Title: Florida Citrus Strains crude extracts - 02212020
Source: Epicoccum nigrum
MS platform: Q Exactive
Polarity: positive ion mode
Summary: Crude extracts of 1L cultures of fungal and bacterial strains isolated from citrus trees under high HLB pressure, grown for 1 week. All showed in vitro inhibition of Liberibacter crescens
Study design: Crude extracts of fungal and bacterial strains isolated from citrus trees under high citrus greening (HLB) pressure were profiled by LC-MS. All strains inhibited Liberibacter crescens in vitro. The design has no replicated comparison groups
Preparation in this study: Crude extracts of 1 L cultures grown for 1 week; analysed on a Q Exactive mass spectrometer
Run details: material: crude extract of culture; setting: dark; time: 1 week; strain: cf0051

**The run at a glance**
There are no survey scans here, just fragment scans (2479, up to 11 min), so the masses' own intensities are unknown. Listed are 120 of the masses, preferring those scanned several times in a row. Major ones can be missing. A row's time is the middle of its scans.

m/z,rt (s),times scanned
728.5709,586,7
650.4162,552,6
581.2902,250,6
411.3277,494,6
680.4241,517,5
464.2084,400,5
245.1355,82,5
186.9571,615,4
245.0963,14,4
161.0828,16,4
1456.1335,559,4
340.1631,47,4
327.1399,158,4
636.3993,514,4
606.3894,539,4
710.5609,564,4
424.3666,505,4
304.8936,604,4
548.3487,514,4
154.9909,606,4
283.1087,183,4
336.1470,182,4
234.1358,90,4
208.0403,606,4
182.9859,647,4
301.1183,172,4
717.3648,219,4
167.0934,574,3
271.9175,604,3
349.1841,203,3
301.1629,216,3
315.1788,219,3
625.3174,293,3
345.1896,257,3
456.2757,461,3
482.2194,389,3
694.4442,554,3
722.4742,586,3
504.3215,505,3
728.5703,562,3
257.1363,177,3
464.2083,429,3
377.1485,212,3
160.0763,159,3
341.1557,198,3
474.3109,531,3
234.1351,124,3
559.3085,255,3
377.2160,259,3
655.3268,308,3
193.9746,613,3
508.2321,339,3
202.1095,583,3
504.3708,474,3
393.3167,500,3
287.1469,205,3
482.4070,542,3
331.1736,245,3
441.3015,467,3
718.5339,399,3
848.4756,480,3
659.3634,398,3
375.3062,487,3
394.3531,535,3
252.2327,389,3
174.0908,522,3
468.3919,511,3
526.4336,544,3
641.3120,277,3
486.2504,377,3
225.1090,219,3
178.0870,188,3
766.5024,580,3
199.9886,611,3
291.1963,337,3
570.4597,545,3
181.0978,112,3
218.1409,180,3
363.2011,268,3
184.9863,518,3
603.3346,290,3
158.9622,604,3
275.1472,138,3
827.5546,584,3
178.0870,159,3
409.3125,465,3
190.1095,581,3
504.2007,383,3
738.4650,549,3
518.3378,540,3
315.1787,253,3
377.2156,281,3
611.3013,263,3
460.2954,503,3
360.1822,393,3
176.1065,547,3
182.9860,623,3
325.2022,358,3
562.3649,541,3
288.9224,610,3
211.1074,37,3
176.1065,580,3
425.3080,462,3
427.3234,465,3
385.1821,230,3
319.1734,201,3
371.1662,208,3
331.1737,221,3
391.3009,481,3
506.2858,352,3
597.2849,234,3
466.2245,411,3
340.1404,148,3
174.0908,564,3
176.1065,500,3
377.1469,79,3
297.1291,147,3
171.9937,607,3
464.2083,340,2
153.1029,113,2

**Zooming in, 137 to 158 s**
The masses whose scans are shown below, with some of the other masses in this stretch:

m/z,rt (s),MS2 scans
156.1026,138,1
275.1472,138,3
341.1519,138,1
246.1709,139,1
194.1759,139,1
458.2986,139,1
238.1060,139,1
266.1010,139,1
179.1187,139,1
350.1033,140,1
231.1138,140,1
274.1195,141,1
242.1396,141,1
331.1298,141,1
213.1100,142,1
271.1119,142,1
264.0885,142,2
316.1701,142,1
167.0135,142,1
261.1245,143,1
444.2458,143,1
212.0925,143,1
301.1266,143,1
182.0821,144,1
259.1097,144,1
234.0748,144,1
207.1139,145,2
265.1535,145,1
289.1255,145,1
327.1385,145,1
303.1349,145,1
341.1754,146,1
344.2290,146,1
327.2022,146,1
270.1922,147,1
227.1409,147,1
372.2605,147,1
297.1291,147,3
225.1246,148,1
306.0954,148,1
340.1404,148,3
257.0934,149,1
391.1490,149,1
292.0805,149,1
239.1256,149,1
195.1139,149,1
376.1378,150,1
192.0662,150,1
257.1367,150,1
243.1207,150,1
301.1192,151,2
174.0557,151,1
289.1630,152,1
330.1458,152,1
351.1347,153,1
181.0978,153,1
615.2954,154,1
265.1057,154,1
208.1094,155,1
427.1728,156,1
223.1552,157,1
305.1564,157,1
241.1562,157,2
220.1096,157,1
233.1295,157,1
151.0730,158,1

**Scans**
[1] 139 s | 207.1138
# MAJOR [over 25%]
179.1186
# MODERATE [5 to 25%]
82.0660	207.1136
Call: Composition C11H15N2O2+; not identified further. Estimated probability 0.99.
Chance of each structure for C11H16N2O3 [M+H-H2O]+: O=C(O)C1CCCN1C(=O)C1=NCCCC1 (in silico), p=0.13 | something else, p=0.87
Peak assignments: m/z 82.0660 C5H8N+ | m/z 179.1186 C10H15N2O+ | m/z 207.1136 C11H15N2O2+ precursor

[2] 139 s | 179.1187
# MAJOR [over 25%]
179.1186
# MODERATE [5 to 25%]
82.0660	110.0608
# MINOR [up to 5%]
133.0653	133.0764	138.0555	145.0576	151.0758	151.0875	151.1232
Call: Composition C10H15N2O+; not identified further. Estimated probability 0.99.
Peak assignments: m/z 82.0660 C5H8N+ | m/z 110.0608 C6H8NO+ | m/z 133.0653 C9H9O+ | m/z 133.0764 C8H9N2+ | m/z 151.0875 C8H11N2O+ | m/z 151.1232 C9H15N2+ | m/z 179.1186 C10H15N2O+ precursor

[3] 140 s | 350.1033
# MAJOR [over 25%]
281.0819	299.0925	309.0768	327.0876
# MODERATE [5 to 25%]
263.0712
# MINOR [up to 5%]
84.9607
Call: Ranked ion formulas (unconfirmed): C12H20N3O7S+ 0.80. The first would be C12H19N3O7S as [M+H]+. If C12H20N3O7S+: assigned ions: 309.0768 C10H17N2O7S+, 281.0819 C9H17N2O6S+, 263.0712 C9H15N2O5S+.

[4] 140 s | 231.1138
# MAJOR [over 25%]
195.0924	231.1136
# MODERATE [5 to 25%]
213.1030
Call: Likely formula C13H14N2O2 ([M+H]+, ion C13H15N2O2+). Estimated probability 0.90.
Chance of each structure for C13H14N2O2 [M+H]+: 9-amino-1,2,3,4-tetrahydroacridine-1,3-diol, Nc1c2c(nc3ccccc13)CC(O)CC2O, p=0.15 | something else, p=0.85
Peak assignments: m/z 195.0924 C13H11N2+ | m/z 213.1030 C13H13N2O+ | m/z 231.1136 C13H15N2O2+ precursor

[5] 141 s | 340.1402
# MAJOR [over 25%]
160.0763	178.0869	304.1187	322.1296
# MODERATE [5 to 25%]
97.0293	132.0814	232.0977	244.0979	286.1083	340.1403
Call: Likely formula C16H21NO7 ([M+H]+, ion C16H22NO7+). Estimated probability 0.97.
Peak assignments: m/z 97.0293 C5H5O2+ | m/z 132.0814 C9H10N+ | m/z 160.0763 C10H10NO+ | m/z 178.0869 C10H12NO2+ | m/z 232.0977 C13H14NO3+ | m/z 244.0979 C14H14NO3+ | m/z 286.1083 C16H16NO4+ | m/z 304.1187 C16H18NO5+ | m/z 322.1296 C16H20NO6+ | m/z 340.1403 C16H22NO7+ precursor

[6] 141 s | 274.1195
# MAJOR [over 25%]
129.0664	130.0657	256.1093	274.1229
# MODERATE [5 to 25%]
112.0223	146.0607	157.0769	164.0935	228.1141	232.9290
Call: Likely formula C14H15N3O3 ([M+H]+, ion C14H16N3O3+). Estimated probability 0.93.
Chance of each structure for C14H15N3O3 [M+H]+: CC1NC(=O)C2CC3(O)c4ccccc4NC3N2C1=O, p=0.31 | something else, p=0.69
Peak assignments: m/z 129.0664 C5H9N2O2+ | m/z 130.0657 C9H8N+ | m/z 146.0607 C9H8NO+ | m/z 157.0769 C10H9N2+ | m/z 228.1141 C13H14N3O+ | m/z 256.1093 C14H14N3O2+ | m/z 274.1229 C14H16N3O3+ precursor

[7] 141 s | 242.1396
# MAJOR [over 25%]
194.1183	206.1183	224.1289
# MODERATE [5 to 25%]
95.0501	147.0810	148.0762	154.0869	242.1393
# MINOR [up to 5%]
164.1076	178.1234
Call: Likely formula C12H19NO4 ([M+H]+, ion C12H20NO4+). Estimated probability 0.95.
Peak assignments: m/z 95.0501 C6H7O+ | m/z 147.0810 C10H11O+ | m/z 148.0762 C9H10NO+ | m/z 154.0869 C8H12NO2+ | m/z 164.1076 C10H14NO+ | m/z 178.1234 C11H16NO+ | m/z 194.1183 C11H16NO2+ | m/z 206.1183 C12H16NO2+ | m/z 224.1289 C12H18NO3+ | m/z 242.1393 C12H20NO4+ precursor

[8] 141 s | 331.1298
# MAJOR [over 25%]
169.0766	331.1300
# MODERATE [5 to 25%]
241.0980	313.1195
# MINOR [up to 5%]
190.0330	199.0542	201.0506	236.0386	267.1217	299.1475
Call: Mass differences fit H2O to 313.1195, C6H10O5 to 169.0766. Ranked ion formulas (unconfirmed): C13H25NaO6P+ 0.18.

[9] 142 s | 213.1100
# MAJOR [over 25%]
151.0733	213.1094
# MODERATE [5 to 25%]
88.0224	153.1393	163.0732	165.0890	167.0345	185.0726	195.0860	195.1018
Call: No confident match or formula.

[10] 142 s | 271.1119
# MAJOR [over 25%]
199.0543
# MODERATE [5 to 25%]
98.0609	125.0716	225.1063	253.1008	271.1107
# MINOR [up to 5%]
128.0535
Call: Level 4: C12H19N2O3S+.
Peak assignments: m/z 98.0609 C5H8NO+ | m/z 125.0716 C6H9N2O+ | m/z 128.0535 C6H10NS+ | m/z 199.0543 C8H11N2O2S+ | m/z 225.1063 C11H17N2OS+ | m/z 271.1107 C12H19N2O3S+ precursor

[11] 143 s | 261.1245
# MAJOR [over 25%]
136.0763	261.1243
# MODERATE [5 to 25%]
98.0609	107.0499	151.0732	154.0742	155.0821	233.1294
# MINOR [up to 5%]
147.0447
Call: Tentative: cyclo(tyrosyl-prolyl) (C14H16N2O3, [M+H]+), N1C(=O)C2CCCN2C(=O)C1Cc1ccc(O)cc1, or a close isomer. Class: Organic acids and derivatives > Carboxylic acids and derivatives.
Peak assignments: m/z 98.0609 C5H8NO+ | m/z 107.0499 C7H7O+ | m/z 136.0763 C8H10NO+ | m/z 147.0447 C9H7O2+ | m/z 155.0821 C7H11N2O2+ | m/z 233.1294 C13H17N2O2+ | m/z 261.1243 C14H17N2O3+ precursor

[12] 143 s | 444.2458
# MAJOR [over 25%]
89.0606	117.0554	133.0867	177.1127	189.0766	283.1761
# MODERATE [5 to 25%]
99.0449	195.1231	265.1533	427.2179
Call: [M+NH4]+ of C18H34O11; a weak lead is O=C(O)CCOCCOCCOCCOCCOCCOCCOCCC(=O)O or something close to it. Estimated probability 0.51. Likely class: Carboxylic acids and derivatives.
Chance of each structure for C18H34O11 [M+NH4]+: O=C(O)CCOCCOCCOCCOCCOCCOCCOCCC(=O)O, p=0.36 | something else, p=0.64
Peak assignments: m/z 89.0606 C4H9O2+ | m/z 99.0449 C5H7O2+ | m/z 117.0554 C5H9O3+ | m/z 133.0867 C6H13O3+ | m/z 177.1127 C8H17O4+ | m/z 189.0766 C8H13O5+ | m/z 195.1231 C8H19O5+ | m/z 283.1761 C12H27O7+

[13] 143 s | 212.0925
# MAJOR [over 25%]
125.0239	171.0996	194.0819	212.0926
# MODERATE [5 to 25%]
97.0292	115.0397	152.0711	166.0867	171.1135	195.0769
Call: Composition C10H14NO4+; not identified further. Estimated probability 1.00.
Peak assignments: m/z 97.0292 C5H5O2+ | m/z 115.0397 C5H7O3+ | m/z 125.0239 C6H5O3+ | m/z 152.0711 C8H10NO2+ | m/z 166.0867 C9H12NO2+ | m/z 194.0819 C10H12NO3+ | m/z 212.0926 C10H14NO4+ precursor

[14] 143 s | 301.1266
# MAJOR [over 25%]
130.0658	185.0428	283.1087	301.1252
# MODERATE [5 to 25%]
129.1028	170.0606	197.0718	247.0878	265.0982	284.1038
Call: By mass alone: 130.0658 C9H8N+, 129.1028 C6H13N2O+.

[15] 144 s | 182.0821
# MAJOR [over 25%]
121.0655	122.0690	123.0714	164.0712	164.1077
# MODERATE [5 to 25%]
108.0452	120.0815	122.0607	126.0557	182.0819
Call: Likely formula C9H11NO3 ([M+H]+, ion C9H12NO3+). Much of the strong signal is not assigned to this ion.

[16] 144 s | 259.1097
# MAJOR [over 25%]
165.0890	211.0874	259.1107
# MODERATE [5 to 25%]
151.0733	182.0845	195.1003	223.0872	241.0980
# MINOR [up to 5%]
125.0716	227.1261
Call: By mass alone: 125.0716 C6H9N2O+.

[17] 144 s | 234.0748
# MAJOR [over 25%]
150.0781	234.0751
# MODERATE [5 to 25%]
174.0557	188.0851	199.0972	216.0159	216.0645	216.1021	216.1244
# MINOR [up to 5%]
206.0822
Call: Composition C10H13NNaO4+; not identified further. Another ion of the same compound would help confirm this.

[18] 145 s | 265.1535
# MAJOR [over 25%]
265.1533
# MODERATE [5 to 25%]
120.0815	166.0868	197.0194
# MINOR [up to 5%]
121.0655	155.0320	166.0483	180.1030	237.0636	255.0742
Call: By mass alone: 121.0655 C8H9O+, 120.0815 C8H10N+.

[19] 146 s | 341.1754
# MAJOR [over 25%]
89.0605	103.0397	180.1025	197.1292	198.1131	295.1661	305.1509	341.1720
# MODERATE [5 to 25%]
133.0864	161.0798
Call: By mass alone: 133.0864 C6H13O3+, 103.0397 C4H7O3+, 89.0605 C4H9O2+.

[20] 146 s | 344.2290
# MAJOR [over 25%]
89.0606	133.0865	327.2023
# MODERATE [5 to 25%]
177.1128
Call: Best structure, with high confidence: heptaethylene glycol, OCCOCCOCCOCCOCCOCCOCCO (C14H30O8, [M+NH4]+). Estimated probability 0.96. Likely class: Organooxygen compounds.
Chance of each structure for C14H30O8 [M+NH4]+: heptaethylene glycol, OCCOCCOCCOCCOCCOCCOCCO, p=0.96 | something else, p=0.04
Peak assignments: m/z 89.0606 C4H9O2+ (*CCOCCO) | m/z 133.0865 C6H13O3+ (*CCOCCOCCO) | m/z 177.1128 C8H17O4+ (*CCOCCOCCOCCO) | m/z 327.2023 C14H31O8+

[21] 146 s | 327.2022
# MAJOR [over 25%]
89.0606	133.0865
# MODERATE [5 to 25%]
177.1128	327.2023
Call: Comes out with scan 20, and the two masses fit one molecule, C14H30O8, as [M+NH4]+ there and [M+H]+ here. The ion is then C14H31O8+.
Peak assignments: m/z 89.0606 C4H9O2+ | m/z 133.0865 C6H13O3+ | m/z 177.1128 C8H17O4+ | m/z 327.2023 C14H31O8+ precursor

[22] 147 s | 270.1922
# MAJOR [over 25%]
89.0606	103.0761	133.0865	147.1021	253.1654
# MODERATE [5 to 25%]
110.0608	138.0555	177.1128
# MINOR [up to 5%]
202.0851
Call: Best structure, with high confidence: 2,5,8,11,14-Pentaoxahexadecan-16-ol, COCCOCCOCCOCCOCCO (C11H24O6, [M+NH4]+). Estimated probability 0.95. Likely class: Organooxygen compounds.
Chance of each structure for C11H24O6 [M+NH4]+: 2,5,8,11,14-Pentaoxahexadecan-16-ol, COCCOCCOCCOCCOCCO, p=0.95 | something else, p=0.05
Peak assignments: m/z 89.0606 C4H9O2+ | m/z 103.0761 C5H11O2+ (*CCOCCOC) | m/z 133.0865 C6H13O3+ | m/z 147.1021 C7H15O3+ (*CCOCCOCCOC) | m/z 177.1128 C8H17O4+ | m/z 253.1654 C11H25O6+

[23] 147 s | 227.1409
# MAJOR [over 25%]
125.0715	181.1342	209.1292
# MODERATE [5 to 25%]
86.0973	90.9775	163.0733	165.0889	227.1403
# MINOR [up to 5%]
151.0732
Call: Likely formula C11H18N2O3 ([M+H]+, ion C11H19N2O3+). Estimated probability 0.90.
Peak assignments: m/z 86.0973 C5H12N+ | m/z 125.0715 C6H9N2O+ | m/z 181.1342 C10H17N2O+ | m/z 209.1292 C11H17N2O2+ | m/z 227.1403 C11H19N2O3+ precursor

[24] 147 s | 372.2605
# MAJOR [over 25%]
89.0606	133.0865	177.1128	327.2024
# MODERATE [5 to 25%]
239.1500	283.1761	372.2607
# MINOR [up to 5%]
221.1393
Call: Likely formula C16H34O8 ([M+NH4]+, ion C16H38NO8+). Estimated probability 0.96. Likely class: Organooxygen compounds.
Chance of each structure for C16H34O8 [M+NH4]+: CCOCCOCCOCCOCCOCCOCCOCCO, p=0.20 | something else, p=0.80
Peak assignments: m/z 89.0606 C4H9O2+ | m/z 133.0865 C6H13O3+ | m/z 177.1128 C8H17O4+ | m/z 239.1500 C10H23O6+ | m/z 283.1761 C12H27O7+ | m/z 327.2024 C14H31O8+ | m/z 372.2607 C16H38NO8+ precursor

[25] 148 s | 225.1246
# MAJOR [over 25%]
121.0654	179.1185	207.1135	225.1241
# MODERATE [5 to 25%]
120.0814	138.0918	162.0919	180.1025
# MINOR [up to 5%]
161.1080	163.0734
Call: Likely formula C11H16N2O3 ([M+H]+, ion C11H17N2O3+). Estimated probability 0.84. Likely class: Carboxylic acids and derivatives.
Chance of each structure for C11H16N2O3 [M+H]+: O=C1C2CCCN2C(=O)C2(O)CCCCN12 (in silico), p=0.06 | O=C1C2CCCCN2C(=O)C2(O)CCCN12 (in silico), p=0.06 | something else, p=0.88
Peak assignments: m/z 120.0814 C8H10N+ | m/z 121.0654 C8H9O+ | m/z 138.0918 C8H12NO+ | m/z 161.1080 C10H13N2+ | m/z 162.0919 C10H12NO+ | m/z 179.1185 C10H15N2O+ | m/z 180.1025 C10H14NO2+ | m/z 207.1135 C11H15N2O2+ | m/z 225.1241 C11H17N2O3+ precursor

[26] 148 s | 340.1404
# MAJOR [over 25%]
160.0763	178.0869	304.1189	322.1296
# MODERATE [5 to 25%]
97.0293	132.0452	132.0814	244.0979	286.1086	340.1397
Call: Likely formula C16H21NO7 ([M+H]+, ion C16H22NO7+). Estimated probability 0.97.
Peak assignments: m/z 97.0293 C5H5O2+ | m/z 132.0452 C8H6NO+ | m/z 132.0814 C9H10N+ | m/z 160.0763 C10H10NO+ | m/z 178.0869 C10H12NO2+ | m/z 244.0979 C14H14NO3+ | m/z 286.1086 C16H16NO4+ | m/z 304.1189 C16H18NO5+ | m/z 322.1296 C16H20NO6+ | m/z 340.1397 C16H22NO7+ precursor

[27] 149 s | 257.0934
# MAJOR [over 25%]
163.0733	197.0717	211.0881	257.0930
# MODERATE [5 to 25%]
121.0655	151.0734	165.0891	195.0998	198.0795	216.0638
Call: Likely formula C14H12N2O3 ([M+H]+, ion C14H13N2O3+). Estimated probability 0.84.
Chance of each structure for C14H12N2O3 [M+H]+: 7-Hydroxy-beta-carboline-1-propionic acid, O=C(O)CCc1[nH]ccc2c1[nH]c1cc(=O)ccc12, p=0.10 | Cc1nc2ccccc2n2c(O)c(CC(=O)O)cc12, p=0.04 | Cc1nccc2c3ccc(O)cc3n(CC(=O)O)c12 (in silico), p=0.03 | something else, p=0.83
Peak assignments: m/z 121.0655 C8H9O+ | m/z 197.0717 C12H9N2O+ | m/z 198.0795 C12H10N2O+• | m/z 211.0881 C13H11N2O+ | m/z 257.0930 C14H13N2O3+ precursor

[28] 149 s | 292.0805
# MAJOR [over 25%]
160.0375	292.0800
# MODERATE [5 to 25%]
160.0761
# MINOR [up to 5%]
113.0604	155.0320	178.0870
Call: Likely formula C12H15NO6 ([M+Na]+, ion C12H15NNaO6+). Estimated probability 0.97.
Chance of each structure for C12H15NO6 [M+Na]+: Nc1ccccc1C(=O)OC1OC(CO)C(O)C1O, p=0.11 | something else, p=0.89
Peak assignments: m/z 113.0604 C6H9O2+ | m/z 155.0320 C5H8NaO4+ | m/z 160.0375 C7H7NNaO2+ | m/z 160.0761 C10H10NO+ | m/z 178.0870 C10H12NO2+ | m/z 292.0800 C12H15NNaO6+ precursor

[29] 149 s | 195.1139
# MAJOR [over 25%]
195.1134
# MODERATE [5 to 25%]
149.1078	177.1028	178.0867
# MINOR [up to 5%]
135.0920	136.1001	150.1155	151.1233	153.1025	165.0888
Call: Composition C10H15N2O2+; not identified further. Estimated probability 0.99.
Chance of each structure for C10H14N2O2 [M+H]+: 3-ethyl-4-(1H-imidazol-5-ylmethyl)oxolan-2-one, CCC1C(=O)OCC1Cc1cnc[nH]1, p=0.11 | Laccarin, CC(O)=C1C(O)=NC2C1=NCCC2C, p=0.07 | 3-(4,5,6,7-tetrahydro-1H-benzimidazol-2-yl)propanoic acid, O=C(O)CCc1nc2c([nH]1)CCCC2, p=0.04 | something else, p=0.78
Peak assignments: m/z 135.0920 C8H11N2+ | m/z 136.1001 C8H12N2+• | m/z 149.1078 C9H13N2+ | m/z 150.1155 C9H14N2+• | m/z 151.1233 C9H15N2+ | m/z 153.1025 C8H13N2O+ | m/z 177.1028 C10H13N2O+ | m/z 178.0867 C10H12NO2+ | m/z 195.1134 C10H15N2O2+ precursor

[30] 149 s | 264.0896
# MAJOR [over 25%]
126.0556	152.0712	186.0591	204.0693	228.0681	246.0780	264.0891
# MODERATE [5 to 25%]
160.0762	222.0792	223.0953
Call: Mass differences fit 2 H2O to 228.0681, C2H2O to 222.0792, C2H4O2 to 204.0693. By mass alone: 126.0556 C6H8NO2+.

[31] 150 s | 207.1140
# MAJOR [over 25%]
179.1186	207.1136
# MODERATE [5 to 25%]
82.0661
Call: Elutes with scan 25, and the two masses fit one molecule, C11H16N2O3, as [M+H]+ there and [M+H-H2O]+ here. The ion is then C11H15N2O2+.
Peak assignments: m/z 82.0661 C5H8N+ | m/z 179.1186 C10H15N2O+ | m/z 207.1136 C11H15N2O2+ precursor

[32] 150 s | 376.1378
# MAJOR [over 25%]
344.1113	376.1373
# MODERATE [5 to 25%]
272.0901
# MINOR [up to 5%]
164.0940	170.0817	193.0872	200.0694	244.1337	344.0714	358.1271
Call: Best ion formula, uncertain: C17H23NNaO7+. Estimated probability 0.67.
Peak assignments: m/z 170.0817 C8H12NO3+ | m/z 193.0872 C11H13O3+ | m/z 200.0694 C10H11NNaO2+ | m/z 244.1337 C15H18NO2+ | m/z 272.0901 C13H15NNaO4+ | m/z 344.1113 C16H19NNaO6+ | m/z 358.1271 C17H21NNaO6+ | m/z 376.1373 C17H23NNaO7+ precursor

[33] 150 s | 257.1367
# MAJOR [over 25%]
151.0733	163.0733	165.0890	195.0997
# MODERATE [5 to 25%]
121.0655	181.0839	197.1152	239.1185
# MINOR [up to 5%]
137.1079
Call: Best ion formula, uncertain: C9H17N6O3+. Estimated probability 0.64.
Chance of each structure for C9H16N6O3 [M+H]+: COCNc1nc(NCC=O)nc(NCOC)n1, p=0.11 | N-[4,6-bis(methoxymethylamino)-1,3,5-triazin-2-yl]acetamide, COCNc1nc(NCOC)nc(NC(C)=O)n1, p=0.05 | something else, p=0.84
Peak assignments: m/z 163.0733 C6H7N6+ | m/z 165.0890 C6H9N6+ | m/z 181.0839 C6H9N6O+ | m/z 195.0997 C7H11N6O+ | m/z 197.1152 C7H13N6O+

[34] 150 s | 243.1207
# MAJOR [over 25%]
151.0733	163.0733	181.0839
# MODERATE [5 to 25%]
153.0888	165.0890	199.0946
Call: Unassigned.

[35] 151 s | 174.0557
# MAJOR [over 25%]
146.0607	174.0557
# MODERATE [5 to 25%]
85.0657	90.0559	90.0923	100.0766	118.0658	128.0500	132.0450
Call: Composition C10H8NO2+; not identified further. Another ion of the same compound would help confirm this. Estimated probability 0.98.
Peak assignments: m/z 118.0658 C8H8N+ | m/z 128.0500 C9H6N+ | m/z 132.0450 C8H6NO+ | m/z 146.0607 C9H8NO+ | m/z 174.0557 C10H8NO2+ precursor

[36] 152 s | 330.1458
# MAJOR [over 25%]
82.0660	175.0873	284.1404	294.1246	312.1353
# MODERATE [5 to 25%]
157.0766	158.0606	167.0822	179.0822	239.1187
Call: Likely formula C17H19N3O4 ([M+H]+, ion C17H20N3O4+). Estimated probability 0.96.
Peak assignments: m/z 82.0660 C5H8N+ | m/z 157.0766 C10H9N2+ | m/z 158.0606 C10H8NO+ | m/z 167.0822 C8H11N2O2+ | m/z 175.0873 C10H11N2O+ | m/z 179.0822 C9H11N2O2+ | m/z 239.1187 C15H15N2O+ | m/z 284.1404 C16H18N3O2+ | m/z 294.1246 C17H16N3O2+ | m/z 312.1353 C17H18N3O3+

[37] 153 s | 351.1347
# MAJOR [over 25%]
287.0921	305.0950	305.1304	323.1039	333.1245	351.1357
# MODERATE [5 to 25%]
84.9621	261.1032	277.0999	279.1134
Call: Likely formula C20H18N2O4 ([M+H]+, ion C20H19N2O4+). Estimated probability 0.78.
Peak assignments: m/z 261.1032 C17H13N2O+ | m/z 279.1134 C17H15N2O2+ | m/z 305.0950 C18H13N2O3+ | m/z 305.1304 C19H17N2O2+ | m/z 323.1039 C18H15N2O4+ | m/z 333.1245 C20H17N2O3+ | m/z 351.1357 C20H19N2O4+ precursor

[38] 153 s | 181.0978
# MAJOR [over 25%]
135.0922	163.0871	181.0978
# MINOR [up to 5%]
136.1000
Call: Composition C9H13N2O2+; not identified further. Estimated probability 1.00.
Peak assignments: m/z 135.0922 C8H11N2+ | m/z 163.0871 C9H11N2O+ | m/z 181.0978 C9H13N2O2+ precursor

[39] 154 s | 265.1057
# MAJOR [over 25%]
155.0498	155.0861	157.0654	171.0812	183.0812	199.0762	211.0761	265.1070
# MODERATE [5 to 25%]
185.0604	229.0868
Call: By mass alone: 155.0861 C12H11+.

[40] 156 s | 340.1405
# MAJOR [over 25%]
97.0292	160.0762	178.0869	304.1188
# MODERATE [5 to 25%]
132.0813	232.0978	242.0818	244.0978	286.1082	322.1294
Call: Likely formula C16H21NO7 ([M+H]+, ion C16H22NO7+). Estimated probability 0.97.
Peak assignments: m/z 97.0292 C5H5O2+ | m/z 132.0813 C9H10N+ | m/z 160.0762 C10H10NO+ | m/z 178.0869 C10H12NO2+ | m/z 232.0978 C13H14NO3+ | m/z 242.0818 C14H12NO3+ | m/z 244.0978 C14H14NO3+ | m/z 286.1082 C16H16NO4+ | m/z 304.1188 C16H18NO5+ | m/z 322.1294 C16H20NO6+

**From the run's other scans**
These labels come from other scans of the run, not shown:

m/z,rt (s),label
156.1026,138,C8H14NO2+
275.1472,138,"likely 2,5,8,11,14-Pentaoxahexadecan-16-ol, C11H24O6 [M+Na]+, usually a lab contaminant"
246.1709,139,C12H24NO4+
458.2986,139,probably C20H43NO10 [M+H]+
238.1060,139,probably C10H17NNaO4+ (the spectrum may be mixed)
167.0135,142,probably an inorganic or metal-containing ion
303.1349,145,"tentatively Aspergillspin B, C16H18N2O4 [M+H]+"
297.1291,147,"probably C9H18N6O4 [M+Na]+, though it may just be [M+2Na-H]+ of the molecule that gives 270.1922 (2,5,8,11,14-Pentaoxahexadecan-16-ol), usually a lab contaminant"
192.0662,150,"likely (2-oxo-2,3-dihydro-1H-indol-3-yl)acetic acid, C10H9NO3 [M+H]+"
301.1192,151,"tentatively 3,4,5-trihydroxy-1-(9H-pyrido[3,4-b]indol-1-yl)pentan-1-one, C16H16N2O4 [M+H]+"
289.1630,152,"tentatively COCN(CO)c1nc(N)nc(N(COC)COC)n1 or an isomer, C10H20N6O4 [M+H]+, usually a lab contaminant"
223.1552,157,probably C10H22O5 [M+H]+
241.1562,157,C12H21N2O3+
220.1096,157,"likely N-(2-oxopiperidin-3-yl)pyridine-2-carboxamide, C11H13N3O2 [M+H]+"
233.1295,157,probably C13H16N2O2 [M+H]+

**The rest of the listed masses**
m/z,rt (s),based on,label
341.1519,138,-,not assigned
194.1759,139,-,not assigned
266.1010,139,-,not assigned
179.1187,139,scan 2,C10H15N2O+
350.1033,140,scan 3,not assigned
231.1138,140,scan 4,probably C13H14N2O2 [M+H]+
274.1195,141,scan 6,probably C14H15N3O3 [M+H]+
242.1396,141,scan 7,probably C12H19NO4 [M+H]+
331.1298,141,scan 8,not assigned
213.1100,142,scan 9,not assigned
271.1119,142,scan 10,C12H19N2O3S+
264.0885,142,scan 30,not assigned
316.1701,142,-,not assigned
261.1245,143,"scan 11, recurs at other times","tentatively cyclo(tyrosyl-prolyl) or an isomer, C14H16N2O3 [M+H]+ (perhaps background, or a peak's tail)"
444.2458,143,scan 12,"tentatively O=C(O)CCOCCOCCOCCOCCOCCOCCOCCC(=O)O or an isomer, C18H34O11 [M+NH4]+, usually a lab contaminant"
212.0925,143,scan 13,C10H14NO4+
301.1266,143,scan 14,not assigned
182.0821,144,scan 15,probably C9H11NO3 [M+H]+ (the spectrum may be mixed)
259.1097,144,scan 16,not assigned
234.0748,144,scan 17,probably C10H13NNaO4+
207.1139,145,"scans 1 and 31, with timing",probably [M+H-H2O]+ of the molecule that gives 225.1246 (C11H16N2O3)
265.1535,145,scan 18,not assigned
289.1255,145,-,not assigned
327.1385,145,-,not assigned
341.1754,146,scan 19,not assigned
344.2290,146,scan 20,"heptaethylene glycol, C14H30O8 [M+NH4]+, usually a lab contaminant"
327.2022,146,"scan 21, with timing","probably [M+H]+ of the molecule that gives 344.2290 (heptaethylene glycol), usually a lab contaminant"
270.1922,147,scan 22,"2,5,8,11,14-Pentaoxahexadecan-16-ol, C11H24O6 [M+NH4]+, usually a lab contaminant"
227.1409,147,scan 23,probably C11H18N2O3 [M+H]+
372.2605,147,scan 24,probably C16H34O8 [M+NH4]+
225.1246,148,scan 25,probably C11H16N2O3 [M+H]+
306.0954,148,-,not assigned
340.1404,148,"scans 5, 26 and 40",probably C16H21NO7 [M+H]+
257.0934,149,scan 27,probably C14H12N2O3 [M+H]+
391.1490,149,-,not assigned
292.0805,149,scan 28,probably C12H15NO6 [M+Na]+
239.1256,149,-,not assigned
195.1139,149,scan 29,C10H15N2O2+
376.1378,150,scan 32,tentatively C17H23NNaO7+
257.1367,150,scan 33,tentatively C9H17N6O3+
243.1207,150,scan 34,not assigned
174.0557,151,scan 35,probably C10H8NO2+
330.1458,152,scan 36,probably C17H19N3O4 [M+H]+
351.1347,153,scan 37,probably C20H18N2O4 [M+H]+
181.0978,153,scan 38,C9H13N2O2+
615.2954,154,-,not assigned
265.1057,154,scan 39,not assigned
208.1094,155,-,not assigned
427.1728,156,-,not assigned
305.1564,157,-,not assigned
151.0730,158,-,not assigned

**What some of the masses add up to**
- At 146 s, 2 masses probably come from one molecule, heptaethylene glycol (C14H30O8), usually a lab contaminant: 344.2290 [M+NH4]+ and 327.2022 [M+H]+.
- At 148 s, 2 masses probably come from one molecule, C11H16N2O3: 225.1246 [M+H]+ and 207.1139 [M+H-H2O]+.